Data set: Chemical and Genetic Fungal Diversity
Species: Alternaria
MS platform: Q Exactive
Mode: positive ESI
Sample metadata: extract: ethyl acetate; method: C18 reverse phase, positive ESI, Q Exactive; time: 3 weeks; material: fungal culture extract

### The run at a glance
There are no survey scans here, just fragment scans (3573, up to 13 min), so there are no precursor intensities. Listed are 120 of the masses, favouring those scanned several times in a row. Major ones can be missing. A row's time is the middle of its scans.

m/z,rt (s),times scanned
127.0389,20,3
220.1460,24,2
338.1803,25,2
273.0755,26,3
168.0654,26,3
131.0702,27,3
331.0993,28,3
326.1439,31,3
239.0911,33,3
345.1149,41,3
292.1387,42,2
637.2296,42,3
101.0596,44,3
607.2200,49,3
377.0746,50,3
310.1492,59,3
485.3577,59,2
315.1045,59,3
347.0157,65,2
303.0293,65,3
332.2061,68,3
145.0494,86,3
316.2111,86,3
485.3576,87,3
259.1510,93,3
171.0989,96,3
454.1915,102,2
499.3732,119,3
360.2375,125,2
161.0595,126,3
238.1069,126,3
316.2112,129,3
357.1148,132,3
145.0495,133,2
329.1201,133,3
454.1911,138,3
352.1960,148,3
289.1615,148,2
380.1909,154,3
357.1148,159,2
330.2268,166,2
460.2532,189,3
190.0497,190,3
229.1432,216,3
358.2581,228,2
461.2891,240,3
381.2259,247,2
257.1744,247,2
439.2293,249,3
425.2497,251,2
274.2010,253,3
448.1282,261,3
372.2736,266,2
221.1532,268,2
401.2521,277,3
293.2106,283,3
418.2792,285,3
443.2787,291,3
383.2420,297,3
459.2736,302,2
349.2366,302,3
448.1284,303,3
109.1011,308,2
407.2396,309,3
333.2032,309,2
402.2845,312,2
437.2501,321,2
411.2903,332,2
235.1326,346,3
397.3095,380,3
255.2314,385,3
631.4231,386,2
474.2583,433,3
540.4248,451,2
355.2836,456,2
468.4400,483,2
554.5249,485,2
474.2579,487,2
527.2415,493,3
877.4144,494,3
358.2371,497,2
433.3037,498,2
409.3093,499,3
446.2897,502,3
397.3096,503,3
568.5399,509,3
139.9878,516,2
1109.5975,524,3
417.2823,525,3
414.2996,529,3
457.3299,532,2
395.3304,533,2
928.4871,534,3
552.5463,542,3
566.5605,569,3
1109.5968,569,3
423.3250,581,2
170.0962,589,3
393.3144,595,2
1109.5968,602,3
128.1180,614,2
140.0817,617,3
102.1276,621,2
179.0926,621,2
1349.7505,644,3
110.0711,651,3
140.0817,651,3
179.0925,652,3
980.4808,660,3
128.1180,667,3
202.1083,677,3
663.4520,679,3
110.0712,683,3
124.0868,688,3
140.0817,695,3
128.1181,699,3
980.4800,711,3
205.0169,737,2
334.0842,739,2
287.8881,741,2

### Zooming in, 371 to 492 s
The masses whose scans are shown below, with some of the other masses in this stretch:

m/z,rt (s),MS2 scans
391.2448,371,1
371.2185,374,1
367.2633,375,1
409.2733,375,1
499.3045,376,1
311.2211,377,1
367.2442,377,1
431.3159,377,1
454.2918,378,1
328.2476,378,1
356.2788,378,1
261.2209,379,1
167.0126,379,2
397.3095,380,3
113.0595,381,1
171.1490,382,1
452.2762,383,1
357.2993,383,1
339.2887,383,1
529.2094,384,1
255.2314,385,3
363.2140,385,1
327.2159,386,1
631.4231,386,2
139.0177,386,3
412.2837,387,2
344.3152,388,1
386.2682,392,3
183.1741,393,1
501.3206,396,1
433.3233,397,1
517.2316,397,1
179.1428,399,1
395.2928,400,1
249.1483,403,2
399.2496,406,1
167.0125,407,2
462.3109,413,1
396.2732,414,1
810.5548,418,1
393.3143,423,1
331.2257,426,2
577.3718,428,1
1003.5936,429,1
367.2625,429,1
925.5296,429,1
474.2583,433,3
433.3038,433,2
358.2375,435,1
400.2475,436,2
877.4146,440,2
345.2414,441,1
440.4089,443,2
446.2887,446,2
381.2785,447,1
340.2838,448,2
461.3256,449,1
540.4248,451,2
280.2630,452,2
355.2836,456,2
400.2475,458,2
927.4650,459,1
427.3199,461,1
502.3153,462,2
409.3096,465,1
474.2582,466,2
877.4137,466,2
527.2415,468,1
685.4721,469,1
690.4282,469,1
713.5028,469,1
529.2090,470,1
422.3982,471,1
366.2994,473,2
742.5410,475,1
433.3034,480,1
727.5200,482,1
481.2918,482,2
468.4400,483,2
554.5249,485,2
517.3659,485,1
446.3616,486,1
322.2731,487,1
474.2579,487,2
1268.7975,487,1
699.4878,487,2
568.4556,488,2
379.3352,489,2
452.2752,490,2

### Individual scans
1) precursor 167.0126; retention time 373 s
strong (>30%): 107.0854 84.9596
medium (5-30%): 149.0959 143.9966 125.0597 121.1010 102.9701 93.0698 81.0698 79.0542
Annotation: Likely calcium adduct ion: CaC5H7N2O2+. This scan alone may not settle the call.

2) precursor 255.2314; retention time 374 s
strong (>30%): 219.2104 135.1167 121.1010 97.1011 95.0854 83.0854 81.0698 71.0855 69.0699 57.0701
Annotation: Composition C16H31O2+; not identified further. Likely class: Fatty Acyls.
Peaks: 219.2104: C16H27+ (loss of 2 H2O); 135.1167: C10H15+; 97.1011: C7H13+; 95.0854: C7H11+; 83.0854: C6H11+; 81.0698: C6H9+; 71.0855: C5H11+; 69.0699: C5H9+; 57.0701: C4H9+

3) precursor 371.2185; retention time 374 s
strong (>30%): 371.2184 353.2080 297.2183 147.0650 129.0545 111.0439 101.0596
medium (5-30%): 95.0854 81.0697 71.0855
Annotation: C21H32NaO4+; most likely C21H32O4 as [M+Na]+. No structure assigned.
Peaks: 371.2184: C21H32NaO4+ precursor; 353.2080: C21H30NaO3+ (loss of H2O); 297.2183: C19H30NaO+ (loss of C2H2O3); 147.0650: C6H11O4+; 129.0545: C6H9O3+; 111.0439: C6H7O2+; 101.0596: C5H9O2+; 95.0854: C7H11+; 81.0697: C6H9+; 71.0855: C5H11+

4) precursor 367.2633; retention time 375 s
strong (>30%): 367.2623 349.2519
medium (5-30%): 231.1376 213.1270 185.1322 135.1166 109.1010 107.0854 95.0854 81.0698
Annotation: Composition C25H35O2+; not identified further. Likely class: Prenol lipids.
Peaks: 367.2623: C25H35O2+ precursor; 349.2519: C25H33O+ (loss of H2O); 231.1376: C15H19O2+; 213.1270: C15H17O+; 185.1322: C14H17+; 135.1166: C10H15+; 109.1010: C8H13+; 107.0854: C8H11+; 95.0854: C7H11+; 81.0698: C6H9+

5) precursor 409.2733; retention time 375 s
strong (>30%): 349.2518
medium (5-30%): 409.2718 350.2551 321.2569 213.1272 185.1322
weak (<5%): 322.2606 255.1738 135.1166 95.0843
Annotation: Composition C27H37O3+; not identified further.
Peaks: 409.2718: C27H37O3+ precursor; 349.2518: C25H33O+ (loss of C2H4O2); 321.2569: C24H33+ (loss of C3H4O3); 213.1272: C15H17O+; 185.1322: C14H17+; 135.1166: C10H15+

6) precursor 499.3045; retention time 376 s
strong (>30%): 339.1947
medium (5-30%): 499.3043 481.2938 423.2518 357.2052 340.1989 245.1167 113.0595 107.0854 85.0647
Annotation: Composition C30H43O6+; not identified further.
Peaks: 499.3043: C30H43O6+ precursor; 481.2938: C30H41O5+ (loss of H2O); 423.2518: C27H35O4+ (loss of C3H8O2); 357.2052: C22H29O4+; 339.1947: C22H27O3+; 245.1167: C15H17O3+; 113.0595: C6H9O2+; 107.0854: C8H11+; 85.0647: C5H9O+

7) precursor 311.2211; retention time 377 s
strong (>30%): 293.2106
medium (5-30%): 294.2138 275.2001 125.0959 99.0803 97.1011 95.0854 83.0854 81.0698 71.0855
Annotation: C18H31O4+; most likely C18H30O4 as [M+H]+. No structure assigned.
Peaks: 293.2106: C18H29O3+ (loss of H2O); 275.2001: C18H27O2+ (loss of 2 H2O); 125.0959: C8H13O+; 99.0803: C6H11O+; 97.1011: C7H13+; 95.0854: C7H11+; 83.0854: C6H11+; 81.0698: C6H9+; 71.0855: C5H11+

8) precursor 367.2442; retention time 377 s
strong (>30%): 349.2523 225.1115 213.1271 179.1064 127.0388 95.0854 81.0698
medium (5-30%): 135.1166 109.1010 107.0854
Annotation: Low-mass fragments fit 135.1166 C10H15+, 127.0388 C6H7O3+, 109.1010 C8H13+, 107.0854 C8H11+, 95.0854 C7H11+, 81.0698 C6H9+. No confident formula. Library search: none.

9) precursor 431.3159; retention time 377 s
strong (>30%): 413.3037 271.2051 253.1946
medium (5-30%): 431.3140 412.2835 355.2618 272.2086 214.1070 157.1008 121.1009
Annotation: C27H43O4+; most likely C27H42O4 as [M+H]+. No structure assigned. Likely class: Steroids and steroid derivatives.
Peaks: 431.3140: C27H43O4+ precursor; 413.3037: C27H41O3+ (loss of H2O); 355.2618: C24H35O2+ (loss of C3H8O2); 271.2051: C19H27O+; 253.1946: C19H25+; 157.1008: C12H13+

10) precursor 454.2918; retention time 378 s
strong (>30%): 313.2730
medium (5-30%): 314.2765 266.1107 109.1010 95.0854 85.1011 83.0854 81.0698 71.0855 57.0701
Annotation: LPE 16:0, C21H44NO7P, [M+H]+; lysophosphatidylethanolamine by its class-specific fragments.
Peaks: 313.2730: C19H37O3+; 109.1010: C8H13+; 95.0854: C7H11+; 85.1011: C6H13+; 83.0854: C6H11+; 81.0698: C6H9+; 71.0855: C5H11+; 57.0701: C4H9+

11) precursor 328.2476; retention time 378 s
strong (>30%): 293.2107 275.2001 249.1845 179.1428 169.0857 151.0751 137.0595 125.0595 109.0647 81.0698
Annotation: Composition C18H34NO4+; not identified further.
Peaks: 293.2107: C18H29O3+ (loss of H2O + NH3); 275.2001: C18H27O2+ (loss of 2 H2O + NH3); 249.1845: C16H25O2+; 179.1428: C12H19O+; 169.0857: C9H13O3+; 151.0751: C9H11O2+; 137.0595: C8H9O2+; 125.0595: C7H9O2+; 109.0647: C7H9O+; 81.0698: C6H9+

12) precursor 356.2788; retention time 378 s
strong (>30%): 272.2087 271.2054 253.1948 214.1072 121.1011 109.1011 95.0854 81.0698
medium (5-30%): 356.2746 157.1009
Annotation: Composition C20H38NO4+; not identified further.
Peaks: 271.2054: C19H27O+; 253.1948: C19H25+; 214.1072: C10H16NO4+; 157.1009: C12H13+; 109.1011: C8H13+; 95.0854: C7H11+; 81.0698: C6H9+

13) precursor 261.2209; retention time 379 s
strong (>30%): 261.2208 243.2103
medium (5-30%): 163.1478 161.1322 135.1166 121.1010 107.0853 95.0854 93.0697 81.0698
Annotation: Composition C18H29O+; not identified further.
Peaks: 261.2208: C18H29O+ precursor; 243.2103: C18H27+ (loss of H2O); 163.1478: C12H19+ (loss of C6H10O); 161.1322: C12H17+; 135.1166: C10H15+; 107.0853: C8H11+; 95.0854: C7H11+; 93.0697: C7H9+; 81.0698: C6H9+

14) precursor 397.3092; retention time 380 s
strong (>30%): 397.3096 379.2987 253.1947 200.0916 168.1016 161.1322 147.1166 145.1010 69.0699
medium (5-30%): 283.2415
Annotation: Composition C27H41O2+; not identified further.
Chance of each structure: diosgenin, CC1CCC2(OC1)OC1CC3C4CC=C5CC(O)CCC5(C)C4CCC3(C)C1C2C as [M+H-H2O]+: 0.24; Spirosta-3,5-diene, CC1CCC2(OC1)OC1CC3C4CC=C5C=CCCC5(C)C4CCC3(C)C1C2C as [M+H]+: 0.07; C=C1C2CC3C(CCC4CC(O)CCC43C)C2CC2OC3(CCC(C)CO3)C(C)C12 as [M+H-H2O]+: 0.04; Chlorogenin, CC1CCC2(OC1)OC1CC3C4CC(O)C5CC(O)CCC5(C)C4CCC3(C)C1C2C as [M+H-2H2O]+: 0.04; not listed: 0.61
Peaks: 397.3096: C27H41O2+ precursor; 379.2987: C27H39O+ (loss of H2O); 283.2415: C21H31+; 253.1947: C19H25+; 161.1322: C12H17+; 147.1166: C11H15+; 145.1010: C11H13+; 69.0699: C5H9+

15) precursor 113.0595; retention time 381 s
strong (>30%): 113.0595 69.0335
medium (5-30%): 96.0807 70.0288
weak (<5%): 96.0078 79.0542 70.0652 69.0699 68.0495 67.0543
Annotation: [M+H-H2O]+ of C6H10O3; best candidate, uncertain: (Hydroxyethyl)methacrylate, C=C(C)C(=O)OCCO.
Chance of each structure for C6H10O3 [M+H-H2O]+: (Hydroxyethyl)methacrylate, C=C(C)C(=O)OCCO: 0.67; not listed: 0.33
Peaks: 113.0595: C6H9O2+ precursor; 69.0699: C5H9+ (loss of CO2); 69.0335: C4H5O+ (loss of C2H4O); 67.0543: C5H7+ (loss of CH2O2)

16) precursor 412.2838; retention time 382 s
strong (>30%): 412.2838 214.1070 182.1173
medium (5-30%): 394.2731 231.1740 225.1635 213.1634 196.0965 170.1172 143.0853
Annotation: Composition C26H38NO3+; not identified further. Likely class: Prenol lipids.
Peaks: 412.2838: C26H38NO3+ precursor; 394.2731: C26H36NO2+ (loss of H2O); 231.1740: C16H23O+; 225.1635: C17H21+; 213.1634: C16H21+; 196.0965: C10H14NO3+; 182.1173: C10H16NO2+; 170.1172: C9H16NO2+; 143.0853: C11H11+

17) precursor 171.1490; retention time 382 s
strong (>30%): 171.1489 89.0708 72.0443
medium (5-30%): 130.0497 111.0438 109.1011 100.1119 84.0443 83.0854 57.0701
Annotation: C9H19N2O+; most likely C9H18N2O as [M+H]+. No structure assigned.
Chance of each structure for C9H18N2O [M+H]+: 3-Cyclohexyl-1,1-dimethylurea, CN(C)C(=O)NC1CCCCC1: 0.14; not listed: 0.86
Peaks: 171.1489: C9H19N2O+ precursor; 109.1011: C8H13+ (loss of CH6N2O); 100.1119: C6H14N+ (loss of C3H5NO); 89.0708: C3H9N2O+ (loss of C6H10); 84.0443: C4H6NO+ (loss of C5H13N); 83.0854: C6H11+ (loss of C3H8N2O); 72.0443: C3H6NO+ (loss of C6H13N); 57.0701: C4H9+

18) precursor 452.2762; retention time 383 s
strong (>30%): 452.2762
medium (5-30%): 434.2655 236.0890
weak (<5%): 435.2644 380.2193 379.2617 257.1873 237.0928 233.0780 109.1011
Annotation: [M+Na]+ of C26H39NO4; a weak lead is Antibiotic PF 1052, CCC(C)C1C(=O)C(=C(O)C2C3C(C)CC(C)CC3C=CC2C2(C)OC2C)C(=O)N1C or something close to it. Likely class: Pyrrolidines.
Peaks: 452.2762: C26H39NNaO4+ precursor; 434.2655: C26H37NNaO3+ (loss of H2O); 380.2193: C22H31NNaO3+ (loss of C4H8O); 379.2617: C26H35O2+; 257.1873: C16H26NaO+; 236.0890: C10H15NNaO4+; 233.0780: C11H14NaO4+; 109.1011: C8H13+

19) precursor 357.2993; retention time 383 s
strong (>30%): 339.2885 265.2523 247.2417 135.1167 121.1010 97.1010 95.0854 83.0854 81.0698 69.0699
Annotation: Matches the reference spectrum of MG 18:1: C21H40O4, ion [M+H]+. (monoacylglycerol).
Peaks: 339.2885: C21H39O3+ (loss of H2O); 265.2523: C18H33O+ (loss of C3H8O3); 247.2417: C18H31+; 135.1167: C10H15+; 97.1010: C7H13+; 95.0854: C7H11+; 83.0854: C6H11+; 81.0698: C6H9+; 69.0699: C5H9+

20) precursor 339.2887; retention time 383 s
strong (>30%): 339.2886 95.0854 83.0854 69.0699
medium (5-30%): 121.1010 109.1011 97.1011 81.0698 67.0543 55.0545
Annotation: Composition C21H39O3+; not identified further. Likely class: Glycerolipids.
Peaks: 339.2886: C21H39O3+ precursor; 109.1011: C8H13+; 97.1011: C7H13+; 95.0854: C7H11+; 83.0854: C6H11+; 81.0698: C6H9+; 69.0699: C5H9+; 67.0543: C5H7+; 55.0545: C4H7+

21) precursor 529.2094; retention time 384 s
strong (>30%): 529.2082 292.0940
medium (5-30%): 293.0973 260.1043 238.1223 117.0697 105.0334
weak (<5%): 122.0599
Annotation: [M+Na]+, C32H30N2O4, O=C(NC(COC(=O)C(Cc1ccccc1)NC(=O)c1ccccc1)Cc1ccccc1)c1ccccc1, Asperphenamate [level 2]. Belongs to Organic acids and derivatives / Carboxylic acids and derivatives.
Peaks: 529.2082: C32H30N2NaO4+ precursor; 292.0940: C16H15NNaO3+; 260.1043: C16H15NNaO+; 238.1223: C16H16NO+ (*CC(Cc1ccccc1)NC(=O)c1ccccc1); 122.0599: C7H8NO+ (*NC(=O)c1ccccc1); 117.0697: C9H9+; 105.0334: C7H5O+ benzoyl

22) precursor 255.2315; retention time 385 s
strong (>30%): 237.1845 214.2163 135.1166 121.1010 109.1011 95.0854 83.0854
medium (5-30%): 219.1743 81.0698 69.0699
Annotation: Composition C16H31O2+; not identified further.
Peaks: 135.1166: C10H15+; 109.1011: C8H13+; 95.0854: C7H11+; 83.0854: C6H11+; 81.0698: C6H9+; 69.0699: C5H9+

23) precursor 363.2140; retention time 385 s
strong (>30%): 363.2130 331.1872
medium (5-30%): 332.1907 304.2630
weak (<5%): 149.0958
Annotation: C19H32NaO5+; most likely C19H32O5 as [M+Na]+. No structure assigned.
Peaks: 363.2130: C19H32NaO5+ precursor; 331.1872: C18H28NaO4+ (loss of CH4O)

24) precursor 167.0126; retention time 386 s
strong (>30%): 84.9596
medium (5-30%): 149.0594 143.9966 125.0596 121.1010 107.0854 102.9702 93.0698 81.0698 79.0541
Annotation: Likely inorganic or metal-containing ion. This scan alone may not settle the call.

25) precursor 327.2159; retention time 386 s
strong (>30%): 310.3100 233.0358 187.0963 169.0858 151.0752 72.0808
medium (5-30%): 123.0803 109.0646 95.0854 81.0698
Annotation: C18H31O5+; most likely C18H30O5 as [M+H]+. No structure assigned.
Peaks: 187.0963: C9H15O4+; 169.0858: C9H13O3+; 151.0752: C9H11O2+; 123.0803: C8H11O+; 109.0646: C7H9O+; 95.0854: C7H11+; 81.0698: C6H9+

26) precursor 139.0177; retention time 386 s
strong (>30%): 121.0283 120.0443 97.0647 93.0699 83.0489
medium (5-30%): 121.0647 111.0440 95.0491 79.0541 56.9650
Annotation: Likely calcium adduct ion: CaC4H7N2O+. This scan alone may not settle the call.

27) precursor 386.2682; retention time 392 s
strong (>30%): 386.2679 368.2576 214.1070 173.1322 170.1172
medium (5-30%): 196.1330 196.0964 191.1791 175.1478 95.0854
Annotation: C24H36NO3+; most likely C24H35NO3 as [M+H]+. No structure assigned.
Peaks: 386.2679: C24H36NO3+ precursor; 368.2576: C24H34NO2+ (loss of H2O); 196.1330: C11H18NO2+; 196.0964: C10H14NO3+; 191.1791: C14H23+; 175.1478: C13H19+; 173.1322: C13H17+; 170.1172: C9H16NO2+; 95.0854: C7H11+

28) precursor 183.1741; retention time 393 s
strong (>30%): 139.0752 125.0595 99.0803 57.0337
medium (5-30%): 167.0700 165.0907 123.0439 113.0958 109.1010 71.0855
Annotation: Composition C12H23O+; not identified further.
Chance of each structure: 4-Dodecenal, CCCCCCCC=CCCC=O as [M+H]+: 0.07; 2-heptylcyclopentanone, CCCCCCCC1CCCC1=O as [M+H]+: 0.06; 4-hydroxydodecan-2-one, CCCCCCCCC(O)CC(C)=O as [M+H-H2O]+: 0.05; 4,6-dimethyldec-4-en-3-one, CCCCC(C)C=C(C)C(=O)CC as [M+H]+: 0.03; not listed: 0.79
Peaks: 113.0958: C7H13O+ (loss of C5H10); 109.1010: C8H13+ (loss of C4H10O); 99.0803: C6H11O+ (loss of C6H12); 71.0855: C5H11+; 57.0337: C3H5O+

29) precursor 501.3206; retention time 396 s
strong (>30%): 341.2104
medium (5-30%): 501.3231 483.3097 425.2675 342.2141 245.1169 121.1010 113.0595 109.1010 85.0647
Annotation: Composition C30H45O6+; not identified further.
Peaks: 501.3231: C30H45O6+ precursor; 483.3097: C30H43O5+ (loss of H2O); 425.2675: C27H37O4+ (loss of C3H8O2); 341.2104: C22H29O3+; 245.1169: C15H17O3+; 113.0595: C6H9O2+; 109.1010: C8H13+; 85.0647: C5H9O+

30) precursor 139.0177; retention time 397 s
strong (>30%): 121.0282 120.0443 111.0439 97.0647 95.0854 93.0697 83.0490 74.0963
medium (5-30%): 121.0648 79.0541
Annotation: Likely calcium adduct ion: CaC4H7N2O+. This scan alone may not settle the call.

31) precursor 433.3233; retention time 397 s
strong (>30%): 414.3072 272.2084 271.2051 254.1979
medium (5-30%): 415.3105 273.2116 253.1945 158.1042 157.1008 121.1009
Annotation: Low-mass fragments fit 157.1008 C12H13+. No confident formula. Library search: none.

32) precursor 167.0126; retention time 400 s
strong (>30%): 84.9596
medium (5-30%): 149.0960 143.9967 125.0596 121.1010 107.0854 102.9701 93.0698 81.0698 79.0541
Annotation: Likely calcium adduct ion: CaC5H7N2O2+. This scan alone may not settle the call.

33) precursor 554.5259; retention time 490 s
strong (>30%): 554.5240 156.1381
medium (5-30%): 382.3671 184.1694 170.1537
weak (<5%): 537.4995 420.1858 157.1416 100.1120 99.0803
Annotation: Formula candidates: C33H68N3O3+, score 0.64. The first would be C33H67N3O3 as [M+H]+. Under C33H68N3O3+: fragment formulas: 382.3671 C24H48NO2+, 184.1694 C11H22NO+, 170.1537 C10H20NO+, 156.1381 C9H18NO+. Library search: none.

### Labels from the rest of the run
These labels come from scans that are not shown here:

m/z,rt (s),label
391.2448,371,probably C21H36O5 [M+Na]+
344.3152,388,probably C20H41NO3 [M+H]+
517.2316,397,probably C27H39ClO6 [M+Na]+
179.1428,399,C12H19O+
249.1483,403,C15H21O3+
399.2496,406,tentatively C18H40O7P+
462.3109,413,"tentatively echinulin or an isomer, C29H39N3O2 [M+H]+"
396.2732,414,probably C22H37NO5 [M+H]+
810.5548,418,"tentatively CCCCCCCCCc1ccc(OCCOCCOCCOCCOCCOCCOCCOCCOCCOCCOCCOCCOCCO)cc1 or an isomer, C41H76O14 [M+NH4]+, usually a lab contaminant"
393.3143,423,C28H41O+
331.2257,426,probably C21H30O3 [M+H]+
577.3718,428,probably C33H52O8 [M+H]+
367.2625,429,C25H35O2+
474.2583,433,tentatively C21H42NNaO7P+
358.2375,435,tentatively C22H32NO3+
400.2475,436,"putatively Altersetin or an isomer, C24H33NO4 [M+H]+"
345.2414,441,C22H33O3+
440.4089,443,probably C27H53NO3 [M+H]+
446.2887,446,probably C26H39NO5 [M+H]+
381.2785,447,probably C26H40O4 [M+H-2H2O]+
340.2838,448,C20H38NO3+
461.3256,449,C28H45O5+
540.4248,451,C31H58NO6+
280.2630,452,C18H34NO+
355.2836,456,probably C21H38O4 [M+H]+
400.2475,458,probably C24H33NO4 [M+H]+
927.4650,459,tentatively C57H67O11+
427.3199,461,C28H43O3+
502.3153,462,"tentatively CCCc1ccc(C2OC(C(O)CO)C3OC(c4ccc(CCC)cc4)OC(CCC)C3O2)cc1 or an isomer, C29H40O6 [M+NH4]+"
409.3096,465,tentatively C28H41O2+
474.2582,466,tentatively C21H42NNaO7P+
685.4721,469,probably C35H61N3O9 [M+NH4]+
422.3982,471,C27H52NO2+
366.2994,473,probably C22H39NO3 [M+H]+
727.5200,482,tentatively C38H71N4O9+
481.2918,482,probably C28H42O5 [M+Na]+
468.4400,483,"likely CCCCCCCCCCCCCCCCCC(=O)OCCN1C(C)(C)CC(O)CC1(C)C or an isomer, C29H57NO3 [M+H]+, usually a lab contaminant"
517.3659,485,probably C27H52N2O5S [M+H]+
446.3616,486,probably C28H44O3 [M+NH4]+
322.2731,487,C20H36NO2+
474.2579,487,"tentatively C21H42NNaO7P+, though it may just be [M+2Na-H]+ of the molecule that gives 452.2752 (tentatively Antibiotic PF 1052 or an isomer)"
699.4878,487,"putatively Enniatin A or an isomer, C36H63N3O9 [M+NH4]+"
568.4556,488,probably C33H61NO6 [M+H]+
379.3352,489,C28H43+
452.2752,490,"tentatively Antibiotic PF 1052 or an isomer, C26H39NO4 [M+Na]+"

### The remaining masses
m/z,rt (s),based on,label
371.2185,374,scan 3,probably C21H32O4 [M+Na]+
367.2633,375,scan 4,C25H35O2+
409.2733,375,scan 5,C27H37O3+
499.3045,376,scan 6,C30H43O6+
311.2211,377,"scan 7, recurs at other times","probably C18H30O4 [M+H]+ (perhaps background, or a peak's tail)"
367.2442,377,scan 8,no label
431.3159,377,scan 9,probably C27H42O4 [M+H]+
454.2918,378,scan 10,"LPE 16:0, C21H44NO7P [M+H]+"
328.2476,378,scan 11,C18H34NO4+
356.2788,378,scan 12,C20H38NO4+
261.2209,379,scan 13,C18H29O+
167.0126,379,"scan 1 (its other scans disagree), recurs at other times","probably a calcium adduct ion (perhaps background, or a peak's tail)"
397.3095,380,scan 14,C27H41O2+
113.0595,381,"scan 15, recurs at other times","tentatively (Hydroxyethyl)methacrylate, C6H10O3 [M+H-H2O]+, usually a lab contaminant (perhaps background, or a peak's tail)"
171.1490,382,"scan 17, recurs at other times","probably C9H18N2O [M+H]+ (perhaps background, or a peak's tail)"
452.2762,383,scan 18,"tentatively Antibiotic PF 1052 or an isomer, C26H39NO4 [M+Na]+"
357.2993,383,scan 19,"putatively MG 18:1, C21H40O4 [M+H]+"
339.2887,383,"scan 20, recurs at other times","C21H39O3+ (perhaps background, or a peak's tail)"
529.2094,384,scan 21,"putatively Asperphenamate, C32H30N2O4 [M+Na]+"
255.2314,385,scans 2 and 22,C16H31O2+
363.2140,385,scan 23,probably C19H32O5 [M+Na]+
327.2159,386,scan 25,probably C18H30O5 [M+H]+
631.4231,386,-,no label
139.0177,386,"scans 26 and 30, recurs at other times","probably a calcium adduct ion (perhaps background, or a peak's tail)"
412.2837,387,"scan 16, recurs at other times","C26H38NO3+ (perhaps background, or a peak's tail)"
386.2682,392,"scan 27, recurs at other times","probably C24H35NO3 [M+H]+ (perhaps background, or a peak's tail)"
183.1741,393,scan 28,C12H23O+
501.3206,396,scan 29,C30H45O6+
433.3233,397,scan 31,no label
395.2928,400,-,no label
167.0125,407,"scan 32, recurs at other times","probably a calcium adduct ion (perhaps background, or a peak's tail)"
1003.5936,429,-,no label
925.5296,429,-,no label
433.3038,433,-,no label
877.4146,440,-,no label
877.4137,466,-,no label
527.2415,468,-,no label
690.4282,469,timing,probably [M+Na]+ of the molecule that gives 685.4721 (C35H61N3O9)
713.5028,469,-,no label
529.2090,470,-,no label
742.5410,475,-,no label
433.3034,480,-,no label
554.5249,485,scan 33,no label
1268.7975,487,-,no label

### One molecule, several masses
- At 469 s, 2 masses probably come from one molecule, C35H61N3O9: 685.4721 [M+NH4]+ and 690.4282 [M+Na]+.